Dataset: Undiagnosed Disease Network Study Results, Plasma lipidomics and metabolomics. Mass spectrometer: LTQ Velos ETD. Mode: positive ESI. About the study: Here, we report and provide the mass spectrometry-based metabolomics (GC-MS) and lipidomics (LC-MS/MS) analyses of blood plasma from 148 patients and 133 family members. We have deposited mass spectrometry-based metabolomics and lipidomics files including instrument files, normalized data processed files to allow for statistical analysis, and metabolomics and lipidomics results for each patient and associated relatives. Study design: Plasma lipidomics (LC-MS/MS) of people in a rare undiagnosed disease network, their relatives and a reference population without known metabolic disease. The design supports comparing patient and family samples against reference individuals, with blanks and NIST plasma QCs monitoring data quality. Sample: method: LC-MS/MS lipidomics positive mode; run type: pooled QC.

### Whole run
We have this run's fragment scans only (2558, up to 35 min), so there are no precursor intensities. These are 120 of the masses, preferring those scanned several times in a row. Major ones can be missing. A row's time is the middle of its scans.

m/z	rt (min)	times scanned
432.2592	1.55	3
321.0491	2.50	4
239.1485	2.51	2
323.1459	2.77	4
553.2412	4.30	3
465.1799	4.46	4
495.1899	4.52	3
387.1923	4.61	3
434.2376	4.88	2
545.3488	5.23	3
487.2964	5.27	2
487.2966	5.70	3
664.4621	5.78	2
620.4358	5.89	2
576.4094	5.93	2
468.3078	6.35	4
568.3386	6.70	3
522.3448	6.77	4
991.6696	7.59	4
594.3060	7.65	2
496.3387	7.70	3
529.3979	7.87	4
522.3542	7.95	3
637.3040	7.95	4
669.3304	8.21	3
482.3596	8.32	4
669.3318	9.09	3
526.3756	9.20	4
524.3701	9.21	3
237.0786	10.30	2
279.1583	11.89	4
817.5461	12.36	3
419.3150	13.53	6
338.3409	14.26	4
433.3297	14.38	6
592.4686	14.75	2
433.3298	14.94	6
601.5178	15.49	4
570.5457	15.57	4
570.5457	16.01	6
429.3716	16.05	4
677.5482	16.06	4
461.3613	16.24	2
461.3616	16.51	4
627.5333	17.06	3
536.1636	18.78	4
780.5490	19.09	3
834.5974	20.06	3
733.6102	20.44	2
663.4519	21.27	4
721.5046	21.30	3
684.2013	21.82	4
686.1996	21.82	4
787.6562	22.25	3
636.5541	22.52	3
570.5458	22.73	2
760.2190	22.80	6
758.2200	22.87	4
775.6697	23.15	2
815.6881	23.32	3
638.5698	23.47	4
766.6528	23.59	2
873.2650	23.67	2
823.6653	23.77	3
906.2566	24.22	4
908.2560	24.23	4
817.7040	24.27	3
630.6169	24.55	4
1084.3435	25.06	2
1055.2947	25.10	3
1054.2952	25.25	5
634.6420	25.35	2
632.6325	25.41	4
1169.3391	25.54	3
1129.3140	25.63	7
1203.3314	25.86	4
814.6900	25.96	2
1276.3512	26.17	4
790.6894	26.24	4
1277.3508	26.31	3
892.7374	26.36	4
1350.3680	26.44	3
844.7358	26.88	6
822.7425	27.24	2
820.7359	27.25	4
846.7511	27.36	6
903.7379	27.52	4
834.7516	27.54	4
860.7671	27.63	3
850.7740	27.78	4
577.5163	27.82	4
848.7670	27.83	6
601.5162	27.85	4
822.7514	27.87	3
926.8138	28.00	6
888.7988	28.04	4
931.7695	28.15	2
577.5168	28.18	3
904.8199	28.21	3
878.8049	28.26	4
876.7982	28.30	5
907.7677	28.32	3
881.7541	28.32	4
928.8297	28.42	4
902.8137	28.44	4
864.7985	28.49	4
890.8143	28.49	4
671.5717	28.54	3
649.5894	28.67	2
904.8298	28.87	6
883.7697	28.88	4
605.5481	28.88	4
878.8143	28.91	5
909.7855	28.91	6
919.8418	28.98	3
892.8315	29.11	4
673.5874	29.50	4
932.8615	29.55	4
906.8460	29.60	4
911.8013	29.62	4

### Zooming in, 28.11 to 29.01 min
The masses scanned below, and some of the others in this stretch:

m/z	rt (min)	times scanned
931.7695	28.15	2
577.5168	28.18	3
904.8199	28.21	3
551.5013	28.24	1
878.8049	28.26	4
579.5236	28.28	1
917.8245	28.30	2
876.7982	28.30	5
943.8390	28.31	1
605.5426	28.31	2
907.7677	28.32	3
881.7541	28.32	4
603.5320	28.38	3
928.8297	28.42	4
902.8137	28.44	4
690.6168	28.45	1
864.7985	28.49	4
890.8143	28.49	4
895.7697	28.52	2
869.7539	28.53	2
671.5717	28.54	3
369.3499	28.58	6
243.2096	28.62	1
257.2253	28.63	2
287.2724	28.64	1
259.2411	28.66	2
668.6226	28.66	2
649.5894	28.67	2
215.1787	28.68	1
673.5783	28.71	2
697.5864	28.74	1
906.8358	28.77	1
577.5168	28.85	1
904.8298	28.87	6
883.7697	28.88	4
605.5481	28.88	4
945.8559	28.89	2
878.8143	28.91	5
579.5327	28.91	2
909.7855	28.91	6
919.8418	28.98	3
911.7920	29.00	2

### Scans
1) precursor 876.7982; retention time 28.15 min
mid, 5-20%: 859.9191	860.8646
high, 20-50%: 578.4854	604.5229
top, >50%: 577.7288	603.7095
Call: Ion formula C55H106NO6+; adduct and structure open. A better scan would help confirm this.

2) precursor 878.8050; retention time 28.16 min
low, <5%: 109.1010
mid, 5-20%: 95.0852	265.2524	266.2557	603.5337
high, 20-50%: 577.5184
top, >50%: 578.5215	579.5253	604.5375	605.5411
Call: Ion formula C55H106NO6+; adduct and structure open. The selected precursor is its M+2 isotope peak.

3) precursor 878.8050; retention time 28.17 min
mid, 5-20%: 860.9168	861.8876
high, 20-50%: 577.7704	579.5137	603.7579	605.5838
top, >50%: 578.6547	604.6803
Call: Ion formula probably C55H106NO6+. The selected precursor is its M+2 isotope peak.

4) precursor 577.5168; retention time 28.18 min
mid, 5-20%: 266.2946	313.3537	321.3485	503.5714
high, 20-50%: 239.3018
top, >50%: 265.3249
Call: Ion formula C37H69O4+; adduct and structure open. A better scan would help confirm this.

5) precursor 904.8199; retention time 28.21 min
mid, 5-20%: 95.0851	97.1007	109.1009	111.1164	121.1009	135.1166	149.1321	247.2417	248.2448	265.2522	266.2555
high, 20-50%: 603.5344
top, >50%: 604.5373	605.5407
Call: Ion formula C57H108NO6+; adduct and structure open. The selected precursor is its M+2 isotope peak.

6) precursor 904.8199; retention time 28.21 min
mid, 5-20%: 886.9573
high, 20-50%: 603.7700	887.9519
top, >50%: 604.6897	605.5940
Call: Ion formula probably C57H108NO6+. The selected precursor is its M+2 isotope peak.

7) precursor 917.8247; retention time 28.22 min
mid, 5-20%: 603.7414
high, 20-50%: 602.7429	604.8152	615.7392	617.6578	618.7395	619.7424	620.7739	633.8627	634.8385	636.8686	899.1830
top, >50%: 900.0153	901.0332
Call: Ion formula probably C57H109N2O6+. Another ion of the same compound would help confirm this.

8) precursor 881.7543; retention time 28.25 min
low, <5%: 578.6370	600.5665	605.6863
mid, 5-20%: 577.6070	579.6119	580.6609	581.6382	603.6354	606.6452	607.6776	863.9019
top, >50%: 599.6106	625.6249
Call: C55H102NaO6+; most likely C55H102O6 as [M+Na]+. No structure assigned. Likely class: Glycerolipids. A better scan would help confirm this.

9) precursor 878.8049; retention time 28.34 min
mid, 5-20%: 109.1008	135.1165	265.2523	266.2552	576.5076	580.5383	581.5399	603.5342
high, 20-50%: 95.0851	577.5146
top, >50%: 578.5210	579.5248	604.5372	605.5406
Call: Ion formula probably C55H106NO6+. The selected precursor is its M+2 isotope peak.

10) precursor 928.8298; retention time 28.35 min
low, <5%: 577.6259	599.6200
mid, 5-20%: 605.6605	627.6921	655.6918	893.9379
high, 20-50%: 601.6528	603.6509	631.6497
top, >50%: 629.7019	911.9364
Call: Ion formula probably C59H110NO6+. A better scan would help confirm this.

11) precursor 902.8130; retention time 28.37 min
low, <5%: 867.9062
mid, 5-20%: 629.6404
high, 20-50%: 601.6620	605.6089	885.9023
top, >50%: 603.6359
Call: Ion formula C57H108NO6+; adduct and structure open. A better scan would help confirm this.

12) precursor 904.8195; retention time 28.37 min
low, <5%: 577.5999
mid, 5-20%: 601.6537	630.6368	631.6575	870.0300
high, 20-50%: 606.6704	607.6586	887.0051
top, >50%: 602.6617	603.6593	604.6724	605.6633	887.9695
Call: Ion formula C57H108NO6+; adduct and structure open. The selected precursor is its M+2 isotope peak.

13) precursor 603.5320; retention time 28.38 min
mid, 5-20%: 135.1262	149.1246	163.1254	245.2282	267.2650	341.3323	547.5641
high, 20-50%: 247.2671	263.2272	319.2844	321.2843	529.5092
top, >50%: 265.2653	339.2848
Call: Ion formula probably C39H71O4+.

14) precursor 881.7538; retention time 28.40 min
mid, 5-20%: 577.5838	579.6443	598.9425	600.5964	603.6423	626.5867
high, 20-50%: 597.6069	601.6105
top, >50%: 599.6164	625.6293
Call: Ion formula C55H102NaO6+; adduct and structure open. A better scan would help confirm this.

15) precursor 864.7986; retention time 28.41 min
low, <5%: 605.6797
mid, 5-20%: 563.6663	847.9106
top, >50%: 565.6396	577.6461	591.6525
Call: Ion formula probably C54H106NO6+. A better scan would help confirm this.

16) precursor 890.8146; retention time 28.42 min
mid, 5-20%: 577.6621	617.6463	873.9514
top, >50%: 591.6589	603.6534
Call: Ion formula C56H108NO6+; adduct and structure open. A better scan would help confirm this. Some main peaks are unassigned, so the spectrum may be mixed.

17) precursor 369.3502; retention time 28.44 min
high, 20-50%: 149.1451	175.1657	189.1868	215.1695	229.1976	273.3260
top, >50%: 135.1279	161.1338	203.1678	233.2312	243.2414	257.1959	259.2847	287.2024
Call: Ion formula probably C27H45+. A better scan would help confirm this. Some main peaks are unassigned, so the spectrum may be mixed.

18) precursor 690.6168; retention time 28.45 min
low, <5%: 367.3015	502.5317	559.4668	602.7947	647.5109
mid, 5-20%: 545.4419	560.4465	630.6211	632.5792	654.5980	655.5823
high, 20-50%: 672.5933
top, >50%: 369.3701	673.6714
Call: Ion formula probably C47H80NO2+. A better scan would help confirm this.

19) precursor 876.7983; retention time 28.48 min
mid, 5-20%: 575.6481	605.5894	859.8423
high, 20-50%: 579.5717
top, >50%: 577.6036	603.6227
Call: This mass peaks at the same time as that of scan 8, and together they fit one molecule, C55H102O6, as [M+Na]+ there and [M+NH4]+ here. So this ion is probably C55H106NO6+.

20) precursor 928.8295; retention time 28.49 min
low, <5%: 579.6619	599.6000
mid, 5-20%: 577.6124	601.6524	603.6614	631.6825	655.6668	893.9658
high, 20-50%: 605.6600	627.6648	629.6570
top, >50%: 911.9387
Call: Ion formula probably C59H110NO6+.

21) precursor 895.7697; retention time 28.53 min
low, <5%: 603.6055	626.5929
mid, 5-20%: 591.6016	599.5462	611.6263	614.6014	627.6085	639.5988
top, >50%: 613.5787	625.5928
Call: Ion formula C56H104NaO6+; adduct and structure open. A better scan would help confirm this.

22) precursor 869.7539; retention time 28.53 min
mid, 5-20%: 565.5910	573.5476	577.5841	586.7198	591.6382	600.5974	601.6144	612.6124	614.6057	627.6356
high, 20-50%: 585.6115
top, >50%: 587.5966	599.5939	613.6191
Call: Ion formula C54H102NaO6+; adduct and structure open. A better scan would help confirm this.

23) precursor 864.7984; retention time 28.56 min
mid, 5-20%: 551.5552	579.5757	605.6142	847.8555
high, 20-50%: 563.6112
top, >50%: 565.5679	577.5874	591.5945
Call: Ion formula probably C54H106NO6+. A better scan would help confirm this.

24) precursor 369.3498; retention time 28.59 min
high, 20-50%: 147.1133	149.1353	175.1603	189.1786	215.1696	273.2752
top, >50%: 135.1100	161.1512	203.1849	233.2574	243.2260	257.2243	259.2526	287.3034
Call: Ion formula probably C27H45+. A better scan would help confirm this. Some main peaks are unassigned, so the spectrum may be mixed.

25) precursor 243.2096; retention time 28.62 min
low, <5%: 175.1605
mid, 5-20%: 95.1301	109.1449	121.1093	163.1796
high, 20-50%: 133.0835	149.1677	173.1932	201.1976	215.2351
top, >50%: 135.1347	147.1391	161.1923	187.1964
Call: Ion formula C18H27+; adduct and structure open. A better scan would help confirm this. Some main peaks are unassigned, so the spectrum may be mixed.

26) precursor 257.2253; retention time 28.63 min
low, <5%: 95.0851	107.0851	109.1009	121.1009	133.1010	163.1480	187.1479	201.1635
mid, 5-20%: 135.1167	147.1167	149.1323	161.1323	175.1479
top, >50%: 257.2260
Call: Assigned ions: 175.1479 C13H19+, 161.1323 C12H17+, 147.1167 C11H15+, 135.1167 C10H15+. Ion formula C19H29+; adduct and structure open. Likely class: Steroids and steroid derivatives.

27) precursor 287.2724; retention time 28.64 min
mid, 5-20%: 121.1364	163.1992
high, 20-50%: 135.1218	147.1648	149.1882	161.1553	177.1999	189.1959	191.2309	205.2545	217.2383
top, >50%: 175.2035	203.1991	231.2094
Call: Losses from the precursor: C4H8 to 231.2094. Ion formula C21H35+; adduct and structure open. A better scan would help confirm this. Some main peaks are unassigned, so the spectrum may be mixed.

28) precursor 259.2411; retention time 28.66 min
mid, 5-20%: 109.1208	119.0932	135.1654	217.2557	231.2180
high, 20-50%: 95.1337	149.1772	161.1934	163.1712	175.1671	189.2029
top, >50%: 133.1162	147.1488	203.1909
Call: Ion formula C19H31+; adduct and structure open. A better scan would help confirm this. Some main peaks are unassigned, so the spectrum may be mixed.

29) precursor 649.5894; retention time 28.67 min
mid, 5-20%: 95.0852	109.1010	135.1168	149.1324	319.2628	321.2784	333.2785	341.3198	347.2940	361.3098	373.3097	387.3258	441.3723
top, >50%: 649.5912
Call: Fragments: 373.3097 C25H41O2+, 361.3098 C24H41O2+, 333.2785 C22H37O2+, 319.2628 C21H35O2+. Ion formula probably C45H77O2+.

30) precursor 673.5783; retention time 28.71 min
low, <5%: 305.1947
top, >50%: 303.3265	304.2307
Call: Ion formula C45H76NaO2+; adduct and structure open. The selected precursor is its M+2 isotope peak.

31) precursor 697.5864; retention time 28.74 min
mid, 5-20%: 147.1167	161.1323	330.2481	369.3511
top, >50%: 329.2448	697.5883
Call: Fragments: 369.3511 C27H45+, 329.2448 C20H34NaO2+, 147.1167 C11H15+. C47H78NaO2+; most likely C47H78O2 as [M+Na]+. No structure assigned. Likely class: Steroids and steroid derivatives.

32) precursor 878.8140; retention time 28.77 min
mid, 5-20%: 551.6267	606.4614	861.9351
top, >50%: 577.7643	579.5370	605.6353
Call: Ion formula C55H108NO6+; adduct and structure open. A better scan would help confirm this.

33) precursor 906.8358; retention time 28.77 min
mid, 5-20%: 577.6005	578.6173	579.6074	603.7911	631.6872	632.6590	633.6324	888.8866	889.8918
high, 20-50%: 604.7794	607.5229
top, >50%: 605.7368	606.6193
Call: Ion formula C57H110NO6+; adduct and structure open. The selected precursor is its M+2 isotope peak.

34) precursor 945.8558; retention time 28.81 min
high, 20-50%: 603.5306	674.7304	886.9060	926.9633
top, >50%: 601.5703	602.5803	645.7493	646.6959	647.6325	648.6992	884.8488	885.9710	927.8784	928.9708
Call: Ion formula probably C59H113N2O6+. Another ion of the same compound would help confirm this.

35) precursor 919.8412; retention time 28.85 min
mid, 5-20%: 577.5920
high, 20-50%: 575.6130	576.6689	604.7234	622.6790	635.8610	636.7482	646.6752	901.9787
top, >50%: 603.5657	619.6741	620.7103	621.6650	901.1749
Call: Ion formula C57H111N2O6+; adduct and structure open. Another ion of the same compound would help confirm this.

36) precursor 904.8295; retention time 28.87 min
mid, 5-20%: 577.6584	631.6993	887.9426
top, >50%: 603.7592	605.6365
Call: Ion formula probably C57H110NO6+. A better scan would help confirm this.

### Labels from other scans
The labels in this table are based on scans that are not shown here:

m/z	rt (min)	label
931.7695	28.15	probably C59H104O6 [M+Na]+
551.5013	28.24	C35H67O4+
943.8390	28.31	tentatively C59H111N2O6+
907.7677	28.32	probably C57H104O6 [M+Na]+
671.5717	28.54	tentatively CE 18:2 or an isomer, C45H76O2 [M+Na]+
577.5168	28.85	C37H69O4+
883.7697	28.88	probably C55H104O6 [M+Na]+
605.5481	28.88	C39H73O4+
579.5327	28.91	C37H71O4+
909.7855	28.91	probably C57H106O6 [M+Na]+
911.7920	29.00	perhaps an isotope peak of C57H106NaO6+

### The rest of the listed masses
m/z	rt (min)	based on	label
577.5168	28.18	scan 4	probably C37H69O4+
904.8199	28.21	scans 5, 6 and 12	perhaps an isotope peak of C57H108NO6+
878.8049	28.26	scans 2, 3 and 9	perhaps an isotope peak of C55H106NO6+
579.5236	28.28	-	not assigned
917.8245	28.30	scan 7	tentatively C57H109N2O6+
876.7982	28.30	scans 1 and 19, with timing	probably [M+NH4]+ of the molecule that gives 881.7541 (C55H102O6)
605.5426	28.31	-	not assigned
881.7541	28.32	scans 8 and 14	probably C55H102O6 [M+Na]+
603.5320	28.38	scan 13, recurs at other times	tentatively C39H71O4+ (perhaps background, or a peak's tail)
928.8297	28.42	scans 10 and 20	tentatively C59H110NO6+
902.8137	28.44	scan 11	probably C57H108NO6+
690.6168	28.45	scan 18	tentatively C47H80NO2+
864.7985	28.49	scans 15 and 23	tentatively C54H106NO6+
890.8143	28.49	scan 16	probably C56H108NO6+ (the spectrum may be mixed)
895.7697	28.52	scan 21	probably C56H104NaO6+
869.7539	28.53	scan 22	probably C54H102NaO6+
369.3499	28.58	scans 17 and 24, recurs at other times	tentatively C27H45+ (the spectrum may be mixed) (perhaps background, or a peak's tail)
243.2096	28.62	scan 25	probably C18H27+ (the spectrum may be mixed)
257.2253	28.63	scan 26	C19H29+
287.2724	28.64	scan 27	probably C21H35+ (the spectrum may be mixed)
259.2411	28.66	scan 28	probably C19H31+ (the spectrum may be mixed)
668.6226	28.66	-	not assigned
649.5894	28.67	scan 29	tentatively C45H77O2+
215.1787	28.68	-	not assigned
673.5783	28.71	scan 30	perhaps an isotope peak of C45H76NaO2+
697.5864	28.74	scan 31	probably C47H78O2 [M+Na]+
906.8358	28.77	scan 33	perhaps an isotope peak of C57H110NO6+
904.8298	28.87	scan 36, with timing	probably [M+NH4]+ of the molecule that gives 909.7855 (C57H106O6)
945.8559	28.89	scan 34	tentatively C59H113N2O6+
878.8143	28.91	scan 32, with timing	probably [M+NH4]+ of the molecule that gives 883.7697 (C55H104O6)
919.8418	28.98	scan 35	probably C57H111N2O6+

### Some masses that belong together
- At 28.32 min, 2 masses probably come from one molecule, C55H102O6: 881.7541 [M+Na]+ and 876.7982 [M+NH4]+.
- At 28.88 min, 2 masses probably come from one molecule, C55H104O6: 883.7697 [M+Na]+ and 878.8143 [M+NH4]+.
- At 28.91 min, 2 masses probably come from one molecule, C57H106O6: 909.7855 [M+Na]+ and 904.8298 [M+NH4]+.